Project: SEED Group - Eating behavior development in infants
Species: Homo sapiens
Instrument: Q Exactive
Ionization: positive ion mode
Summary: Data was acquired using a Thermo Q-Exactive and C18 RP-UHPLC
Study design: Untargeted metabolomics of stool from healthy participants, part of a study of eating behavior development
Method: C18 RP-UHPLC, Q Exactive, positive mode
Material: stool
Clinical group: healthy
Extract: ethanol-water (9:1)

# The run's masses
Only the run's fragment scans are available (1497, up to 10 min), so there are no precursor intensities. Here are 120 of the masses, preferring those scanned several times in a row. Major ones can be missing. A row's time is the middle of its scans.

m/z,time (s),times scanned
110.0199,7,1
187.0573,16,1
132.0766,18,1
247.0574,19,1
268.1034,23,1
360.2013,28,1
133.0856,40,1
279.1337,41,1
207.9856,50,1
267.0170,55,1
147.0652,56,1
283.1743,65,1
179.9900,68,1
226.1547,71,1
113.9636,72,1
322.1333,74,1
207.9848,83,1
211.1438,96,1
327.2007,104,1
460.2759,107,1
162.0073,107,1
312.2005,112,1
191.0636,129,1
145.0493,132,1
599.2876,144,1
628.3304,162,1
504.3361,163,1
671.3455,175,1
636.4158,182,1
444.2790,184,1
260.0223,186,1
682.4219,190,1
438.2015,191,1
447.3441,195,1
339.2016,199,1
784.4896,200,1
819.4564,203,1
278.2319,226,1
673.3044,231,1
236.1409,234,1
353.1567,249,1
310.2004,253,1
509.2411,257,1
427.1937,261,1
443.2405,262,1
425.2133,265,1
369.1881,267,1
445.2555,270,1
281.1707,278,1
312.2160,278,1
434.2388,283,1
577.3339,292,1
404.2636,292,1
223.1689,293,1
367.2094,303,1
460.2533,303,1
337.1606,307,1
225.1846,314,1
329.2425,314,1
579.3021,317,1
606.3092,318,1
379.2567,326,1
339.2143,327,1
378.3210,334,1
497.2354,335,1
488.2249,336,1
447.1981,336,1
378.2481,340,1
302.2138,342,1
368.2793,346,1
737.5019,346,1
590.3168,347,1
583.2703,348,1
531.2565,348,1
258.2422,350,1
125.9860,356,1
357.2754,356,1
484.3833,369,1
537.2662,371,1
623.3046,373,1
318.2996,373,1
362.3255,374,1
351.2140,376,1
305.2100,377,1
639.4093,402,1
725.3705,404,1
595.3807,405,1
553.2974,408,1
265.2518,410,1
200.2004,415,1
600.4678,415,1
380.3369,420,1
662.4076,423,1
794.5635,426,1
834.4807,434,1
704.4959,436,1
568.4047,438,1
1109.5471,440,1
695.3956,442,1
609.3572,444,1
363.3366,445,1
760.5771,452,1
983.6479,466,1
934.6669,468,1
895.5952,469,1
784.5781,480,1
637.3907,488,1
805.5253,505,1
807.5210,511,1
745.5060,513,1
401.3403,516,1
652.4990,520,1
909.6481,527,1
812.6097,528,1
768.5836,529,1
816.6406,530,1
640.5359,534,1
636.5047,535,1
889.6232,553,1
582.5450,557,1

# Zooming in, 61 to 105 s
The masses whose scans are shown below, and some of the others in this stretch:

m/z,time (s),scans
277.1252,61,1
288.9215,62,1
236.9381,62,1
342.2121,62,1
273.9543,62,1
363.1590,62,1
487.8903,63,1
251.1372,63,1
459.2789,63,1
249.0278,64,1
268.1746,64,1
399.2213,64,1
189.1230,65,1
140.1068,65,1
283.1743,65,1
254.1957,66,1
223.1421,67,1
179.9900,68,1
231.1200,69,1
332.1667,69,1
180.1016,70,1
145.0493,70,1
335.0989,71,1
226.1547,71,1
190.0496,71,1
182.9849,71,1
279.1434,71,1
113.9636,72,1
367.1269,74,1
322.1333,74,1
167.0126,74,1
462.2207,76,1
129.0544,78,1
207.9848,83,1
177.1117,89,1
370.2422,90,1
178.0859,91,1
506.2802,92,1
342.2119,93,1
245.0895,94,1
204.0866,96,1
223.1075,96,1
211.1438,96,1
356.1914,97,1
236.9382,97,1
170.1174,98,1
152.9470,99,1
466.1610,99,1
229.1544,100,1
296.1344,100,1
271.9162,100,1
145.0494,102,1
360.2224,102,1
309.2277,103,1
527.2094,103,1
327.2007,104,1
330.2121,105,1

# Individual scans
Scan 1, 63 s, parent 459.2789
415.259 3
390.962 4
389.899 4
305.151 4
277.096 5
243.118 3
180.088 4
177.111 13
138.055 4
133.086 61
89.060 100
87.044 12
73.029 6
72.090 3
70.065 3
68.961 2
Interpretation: Best structure, with high confidence: decaethylene glycol, OCCOCCOCCOCCOCCOCCOCCOCCOCCOCCO (C20H42O11, [M+H]+). Likely class: Organooxygen compounds.
Candidates for C20H42O11 [M+H]+, with the chance of each:
90% decaethylene glycol, OCCOCCOCCOCCOCCOCCOCCOCCOCCOCCO
10% something else
Fragment ions:
73.029 = C3H5O2+
87.044 = C4H7O2+
89.060 = C4H9O2+ (*CCOCCO)
177.111 = C8H17O4+ (*CCOCCOCCOCCO)

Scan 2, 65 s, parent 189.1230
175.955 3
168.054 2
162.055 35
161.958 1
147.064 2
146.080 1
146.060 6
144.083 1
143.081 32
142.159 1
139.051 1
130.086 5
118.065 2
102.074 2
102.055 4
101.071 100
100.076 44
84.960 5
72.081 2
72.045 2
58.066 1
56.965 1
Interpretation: Likely formula C8H16N2O3 ([M+H]+, ion C8H17N2O3+).
Fragment ions:
100.076 = C5H10NO+
101.071 = C4H9N2O+
130.086 = C6H12NO2+
143.081 = C6H11N2O2+

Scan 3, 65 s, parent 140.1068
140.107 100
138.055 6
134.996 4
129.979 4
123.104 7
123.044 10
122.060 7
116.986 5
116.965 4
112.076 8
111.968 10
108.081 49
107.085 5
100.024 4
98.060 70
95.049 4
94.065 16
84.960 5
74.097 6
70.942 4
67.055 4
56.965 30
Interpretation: Likely formula C8H13NO ([M+H]+, ion C8H14NO+).
Fragment ions:
67.055 = C5H7+
74.097 = C4H12N+
94.065 = C6H8N+
95.049 = C6H7O+
98.060 = C5H8NO+
108.081 = C7H10N+
112.076 = C6H10NO+
140.107 = C8H14NO+ precursor

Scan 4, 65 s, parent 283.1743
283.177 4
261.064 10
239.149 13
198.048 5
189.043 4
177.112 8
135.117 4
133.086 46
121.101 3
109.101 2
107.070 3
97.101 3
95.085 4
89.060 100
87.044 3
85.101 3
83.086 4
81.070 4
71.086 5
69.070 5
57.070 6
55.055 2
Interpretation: Tentative: Hexaethylene glycol (C12H26O7, [M+H]+), OCCOCCOCCOCCOCCOCCO, or a close isomer. Class: Organic oxygen compounds > Organooxygen compounds.
Fragment ions:
87.044 = C4H7O2+
89.060 = C4H9O2+
177.112 = C8H17O4+
239.149 = C10H23O6+
283.177 = C12H27O7+ precursor

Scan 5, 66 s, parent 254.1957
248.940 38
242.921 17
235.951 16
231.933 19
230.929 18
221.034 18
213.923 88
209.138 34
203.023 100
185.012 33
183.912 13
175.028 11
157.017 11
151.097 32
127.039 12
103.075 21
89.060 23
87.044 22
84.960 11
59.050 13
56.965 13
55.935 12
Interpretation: Best ion formula, uncertain: C11H28NO5+. A better scan would help confirm this. Much of the strong signal is not assigned to this ion.

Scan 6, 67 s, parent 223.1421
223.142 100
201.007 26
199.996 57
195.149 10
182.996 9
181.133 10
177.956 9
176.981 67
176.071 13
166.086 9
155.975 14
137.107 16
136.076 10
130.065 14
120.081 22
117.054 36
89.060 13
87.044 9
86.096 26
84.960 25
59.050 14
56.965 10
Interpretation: The ion is C10H20N2NaO2+. This ion alone may not settle the call.

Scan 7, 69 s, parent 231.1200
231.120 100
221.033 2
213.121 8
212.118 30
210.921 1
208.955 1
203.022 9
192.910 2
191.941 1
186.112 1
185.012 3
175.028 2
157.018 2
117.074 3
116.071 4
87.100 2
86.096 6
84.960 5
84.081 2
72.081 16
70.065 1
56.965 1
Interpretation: Fragments with one fitting formula: 86.096 C5H12N+, 84.081 C5H10N+, 72.081 C4H10N+.

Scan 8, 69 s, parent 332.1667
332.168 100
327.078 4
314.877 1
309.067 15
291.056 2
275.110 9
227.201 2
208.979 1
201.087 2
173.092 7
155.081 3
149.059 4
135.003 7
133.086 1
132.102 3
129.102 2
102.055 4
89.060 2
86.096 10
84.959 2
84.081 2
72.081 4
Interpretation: Best ion formula, uncertain: C13H27NNaO7+. This ion alone may not settle the call.

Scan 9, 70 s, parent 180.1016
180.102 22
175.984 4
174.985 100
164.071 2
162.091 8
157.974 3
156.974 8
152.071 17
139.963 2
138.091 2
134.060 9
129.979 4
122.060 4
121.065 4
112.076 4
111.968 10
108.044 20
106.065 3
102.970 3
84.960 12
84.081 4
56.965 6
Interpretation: Likely formula C10H13NO2 ([M+H]+, ion C10H14NO2+). Much of the strong signal is not assigned to this ion.

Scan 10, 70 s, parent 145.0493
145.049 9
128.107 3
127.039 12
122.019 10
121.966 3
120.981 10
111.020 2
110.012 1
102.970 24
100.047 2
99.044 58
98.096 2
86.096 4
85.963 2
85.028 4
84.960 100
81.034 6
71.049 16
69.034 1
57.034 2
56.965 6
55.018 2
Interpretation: Best ion formula, uncertain: C6H9O4+. Much of the strong signal is not assigned to this ion.

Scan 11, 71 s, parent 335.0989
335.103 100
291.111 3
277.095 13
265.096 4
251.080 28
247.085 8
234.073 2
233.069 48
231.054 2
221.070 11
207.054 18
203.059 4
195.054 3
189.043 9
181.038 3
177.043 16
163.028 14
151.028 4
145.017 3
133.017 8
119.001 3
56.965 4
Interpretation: Likely metal adduct ion.

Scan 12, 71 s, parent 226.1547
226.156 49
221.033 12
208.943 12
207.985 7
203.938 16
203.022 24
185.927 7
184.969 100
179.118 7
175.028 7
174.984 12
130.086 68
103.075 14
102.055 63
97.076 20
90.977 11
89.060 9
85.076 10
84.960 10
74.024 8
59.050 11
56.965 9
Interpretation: Best ion formula, uncertain: C11H20N3O2+.

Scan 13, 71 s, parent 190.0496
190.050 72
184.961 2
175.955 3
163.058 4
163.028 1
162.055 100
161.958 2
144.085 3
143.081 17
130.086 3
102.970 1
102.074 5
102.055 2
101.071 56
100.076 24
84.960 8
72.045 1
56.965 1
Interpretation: Likely formula C10H7NO3 ([M+H]+, ion C10H8NO3+).
Candidates for C10H7NO3 [M+H]+, with the chance of each:
33% Kynurenic acid, O=C(O)c1cc(=O)c2ccccc2[nH]1
10% (8-hydroxyquinolin-2-yl) formate, O=COc1ccc2cccc(O)c2n1
7% 4-acetyl-1,3-benzoxazole-2-carbaldehyde, CC(=O)c1cccc2oc(C=O)nc12
50% something else
Fragment ions:
162.055 = C9H8NO2+
190.050 = C10H8NO3+ precursor

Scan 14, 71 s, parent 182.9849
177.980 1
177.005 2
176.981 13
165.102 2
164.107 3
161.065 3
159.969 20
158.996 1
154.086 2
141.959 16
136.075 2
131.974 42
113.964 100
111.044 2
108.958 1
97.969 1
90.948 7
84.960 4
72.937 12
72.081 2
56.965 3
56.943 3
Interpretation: Likely inorganic or metal-containing ion.

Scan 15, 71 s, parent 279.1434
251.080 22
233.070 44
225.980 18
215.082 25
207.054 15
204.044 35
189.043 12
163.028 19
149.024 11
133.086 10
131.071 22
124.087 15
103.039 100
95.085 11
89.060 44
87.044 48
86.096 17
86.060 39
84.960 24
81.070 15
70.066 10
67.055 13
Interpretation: Fragments with one fitting formula: 131.071 C6H11O3+, 124.087 C6H10N3+, 103.039 C4H7O3+, 95.085 C7H11+, 89.060 C4H9O2+, 87.044 C4H7O2+, 86.096 C5H12N+, 86.060 C4H8NO+, 81.070 C6H9+, 70.066 C4H8N+, 67.055 C5H7+.

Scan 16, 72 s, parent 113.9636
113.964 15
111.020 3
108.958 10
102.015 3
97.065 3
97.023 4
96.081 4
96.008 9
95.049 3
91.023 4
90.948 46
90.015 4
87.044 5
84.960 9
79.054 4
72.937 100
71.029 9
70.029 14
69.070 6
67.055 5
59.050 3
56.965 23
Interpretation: Probably not a sample metabolite as such: iron adduct ion, FeC2H4NO+.

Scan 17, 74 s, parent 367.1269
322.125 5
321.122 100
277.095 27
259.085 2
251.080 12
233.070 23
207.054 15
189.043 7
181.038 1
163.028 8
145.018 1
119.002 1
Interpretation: Best ion formula, uncertain: C18H20N2NaO5+. This ion alone may not settle the call.
Fragment ions:
189.043 = C11H6N2Na+
207.054 = C11H8N2NaO+
277.095 = C15H14N2NaO2+
321.122 = C17H18N2NaO3+

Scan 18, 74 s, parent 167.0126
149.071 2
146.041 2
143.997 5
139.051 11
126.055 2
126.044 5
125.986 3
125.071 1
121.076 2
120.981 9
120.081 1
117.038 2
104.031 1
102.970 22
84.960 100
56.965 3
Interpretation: Probably not a sample metabolite as such: calcium adduct ion, CaC5H7N2O2+.

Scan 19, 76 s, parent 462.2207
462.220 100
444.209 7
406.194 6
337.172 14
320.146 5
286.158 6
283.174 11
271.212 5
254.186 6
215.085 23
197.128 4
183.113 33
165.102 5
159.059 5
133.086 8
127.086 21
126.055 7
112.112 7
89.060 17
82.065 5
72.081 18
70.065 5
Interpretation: Mass differences fit H2O to 444.209. Fragments with one fitting formula: 112.112 C7H14N+, 89.060 C4H9O2+, 82.065 C5H8N+, 72.081 C4H10N+, 70.065 C4H8N+.

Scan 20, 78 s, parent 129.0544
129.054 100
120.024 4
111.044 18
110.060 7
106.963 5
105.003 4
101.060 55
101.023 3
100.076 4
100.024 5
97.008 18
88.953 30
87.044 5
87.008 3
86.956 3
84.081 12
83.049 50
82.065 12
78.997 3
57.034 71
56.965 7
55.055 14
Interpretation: Mass differences fit H2O to 111.044, CO to 101.060, CH2O2 to 83.049, C2H2O3 to 55.055. Fragments with one fitting formula: 87.044 C4H7O2+, 83.049 C5H7O+, 57.034 C3H5O+, 55.055 C4H7+.

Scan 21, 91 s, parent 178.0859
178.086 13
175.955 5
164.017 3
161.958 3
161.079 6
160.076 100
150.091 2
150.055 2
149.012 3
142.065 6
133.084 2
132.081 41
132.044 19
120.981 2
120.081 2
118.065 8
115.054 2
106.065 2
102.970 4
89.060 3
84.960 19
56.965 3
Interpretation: Likely formula C10H11NO2 ([M+H]+, ion C10H12NO2+).
Candidates for C10H11NO2 [M+H]+, with the chance of each:
8% 3-(2-hydroxyethyl)-1,3-dihydroindol-2-one, O=C1Nc2ccccc2C1CCO
8% 3-hydroxy-1,3,4,5-tetrahydro-1-benzazepin-2-one, O=C1Nc2ccccc2CCC1O
4% 3a-Hydroxyfuroindoline, OC12CCOC1Nc1ccccc12
3% CC1c2ccccc2NC(=O)C1O (in silico)
77% something else
Fragment ions:
118.065 = C8H8N+
132.044 = C8H6NO+
132.081 = C9H10N+
142.065 = C10H8N+
160.076 = C10H10NO+
178.086 = C10H12NO2+ precursor

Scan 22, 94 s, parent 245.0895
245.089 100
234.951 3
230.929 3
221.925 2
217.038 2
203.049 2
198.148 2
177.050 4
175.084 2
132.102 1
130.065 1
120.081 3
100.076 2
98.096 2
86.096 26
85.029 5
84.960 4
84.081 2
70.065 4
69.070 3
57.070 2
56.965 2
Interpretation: Tentative formulas, best first: C6H18N2O6P+, score 0.11. Fragments with one fitting formula: 130.065 C9H8N+, 120.081 C8H10N+, 98.096 C6H12N+, 86.096 C5H12N+, 85.029 C4H5O2+, 84.081 C5H10N+, 70.065 C4H8N+, 69.070 C5H9+, 57.070 C4H9+.

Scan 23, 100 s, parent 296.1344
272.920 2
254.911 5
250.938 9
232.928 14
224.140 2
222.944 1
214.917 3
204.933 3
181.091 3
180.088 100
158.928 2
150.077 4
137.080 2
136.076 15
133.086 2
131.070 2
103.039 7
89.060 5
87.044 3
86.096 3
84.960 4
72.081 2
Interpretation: Best ion formula, uncertain: C12H18N5O4+.
Fragment ions:
89.060 = C4H9O2+
103.039 = C4H7O3+
136.076 = C8H10NO+
180.088 = C7H10N5O+

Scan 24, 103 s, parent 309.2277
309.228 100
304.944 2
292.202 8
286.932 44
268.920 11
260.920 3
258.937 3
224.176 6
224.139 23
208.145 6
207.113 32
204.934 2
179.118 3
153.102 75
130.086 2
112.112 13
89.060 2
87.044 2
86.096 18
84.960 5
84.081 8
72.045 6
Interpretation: Best ion formula, uncertain: C16H29N4O2+.
Fragment ions:
72.045 = C3H6NO+
84.081 = C5H10N+
86.096 = C5H12N+
112.112 = C7H14N+
153.102 = C8H13N2O+
179.118 = C10H15N2O+
207.113 = C11H15N2O2+
208.145 = C11H18N3O+
224.139 = C11H18N3O2+
224.176 = C12H22N3O+
292.202 = C16H26N3O2+
309.228 = C16H29N4O2+ precursor

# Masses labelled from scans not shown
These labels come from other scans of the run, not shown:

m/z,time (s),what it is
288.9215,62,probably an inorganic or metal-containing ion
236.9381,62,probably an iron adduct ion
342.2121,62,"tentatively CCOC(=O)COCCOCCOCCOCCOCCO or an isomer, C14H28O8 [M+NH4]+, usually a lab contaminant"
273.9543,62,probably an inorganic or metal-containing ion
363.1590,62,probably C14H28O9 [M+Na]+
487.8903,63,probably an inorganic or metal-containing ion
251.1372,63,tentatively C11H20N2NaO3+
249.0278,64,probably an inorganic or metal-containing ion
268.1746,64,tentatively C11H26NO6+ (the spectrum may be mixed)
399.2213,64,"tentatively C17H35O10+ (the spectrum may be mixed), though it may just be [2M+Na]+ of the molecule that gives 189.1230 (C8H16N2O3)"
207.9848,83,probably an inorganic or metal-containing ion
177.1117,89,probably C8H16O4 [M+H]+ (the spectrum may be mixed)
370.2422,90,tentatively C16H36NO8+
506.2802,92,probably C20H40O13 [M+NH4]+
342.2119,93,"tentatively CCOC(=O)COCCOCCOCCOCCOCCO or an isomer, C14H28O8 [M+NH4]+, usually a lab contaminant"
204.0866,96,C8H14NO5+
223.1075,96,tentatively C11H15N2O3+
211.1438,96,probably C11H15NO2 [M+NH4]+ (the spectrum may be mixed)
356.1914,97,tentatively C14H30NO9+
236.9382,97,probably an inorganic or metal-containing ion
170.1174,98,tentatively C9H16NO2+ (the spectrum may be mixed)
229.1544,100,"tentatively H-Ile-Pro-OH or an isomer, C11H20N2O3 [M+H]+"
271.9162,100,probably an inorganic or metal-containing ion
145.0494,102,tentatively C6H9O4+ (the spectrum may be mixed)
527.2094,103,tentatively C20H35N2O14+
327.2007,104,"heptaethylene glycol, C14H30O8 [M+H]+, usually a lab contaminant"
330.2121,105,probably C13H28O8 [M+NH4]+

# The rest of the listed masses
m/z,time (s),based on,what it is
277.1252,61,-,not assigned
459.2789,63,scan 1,"decaethylene glycol, C20H42O11 [M+H]+, usually a lab contaminant"
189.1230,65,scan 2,probably C8H16N2O3 [M+H]+
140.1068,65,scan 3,probably C8H13NO [M+H]+
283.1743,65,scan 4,"tentatively Hexaethylene glycol or an isomer, C12H26O7 [M+H]+, usually a lab contaminant"
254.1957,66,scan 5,tentatively C11H28NO5+ (the spectrum may be mixed)
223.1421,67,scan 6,probably C10H20N2NaO2+
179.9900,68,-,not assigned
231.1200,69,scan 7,not assigned
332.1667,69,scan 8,tentatively C13H27NNaO7+
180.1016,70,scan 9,probably C10H13NO2 [M+H]+ (the spectrum may be mixed)
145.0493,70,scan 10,tentatively C6H9O4+ (the spectrum may be mixed)
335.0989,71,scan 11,probably a metal adduct ion
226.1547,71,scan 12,tentatively C11H20N3O2+
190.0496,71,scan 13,probably C10H7NO3 [M+H]+
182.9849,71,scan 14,probably an inorganic or metal-containing ion
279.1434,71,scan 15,not assigned
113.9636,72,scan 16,probably an iron adduct ion
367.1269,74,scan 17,tentatively C18H20N2NaO5+
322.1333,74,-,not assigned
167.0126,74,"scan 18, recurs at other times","probably a calcium adduct ion (perhaps background, or a peak's tail)"
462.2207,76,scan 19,not assigned
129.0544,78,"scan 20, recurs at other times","not assigned (perhaps background, or a peak's tail)"
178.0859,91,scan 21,probably C10H11NO2 [M+H]+
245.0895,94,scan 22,not assigned
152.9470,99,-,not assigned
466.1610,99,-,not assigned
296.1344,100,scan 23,tentatively C12H18N5O4+
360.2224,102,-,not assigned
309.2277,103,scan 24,tentatively C16H29N4O2+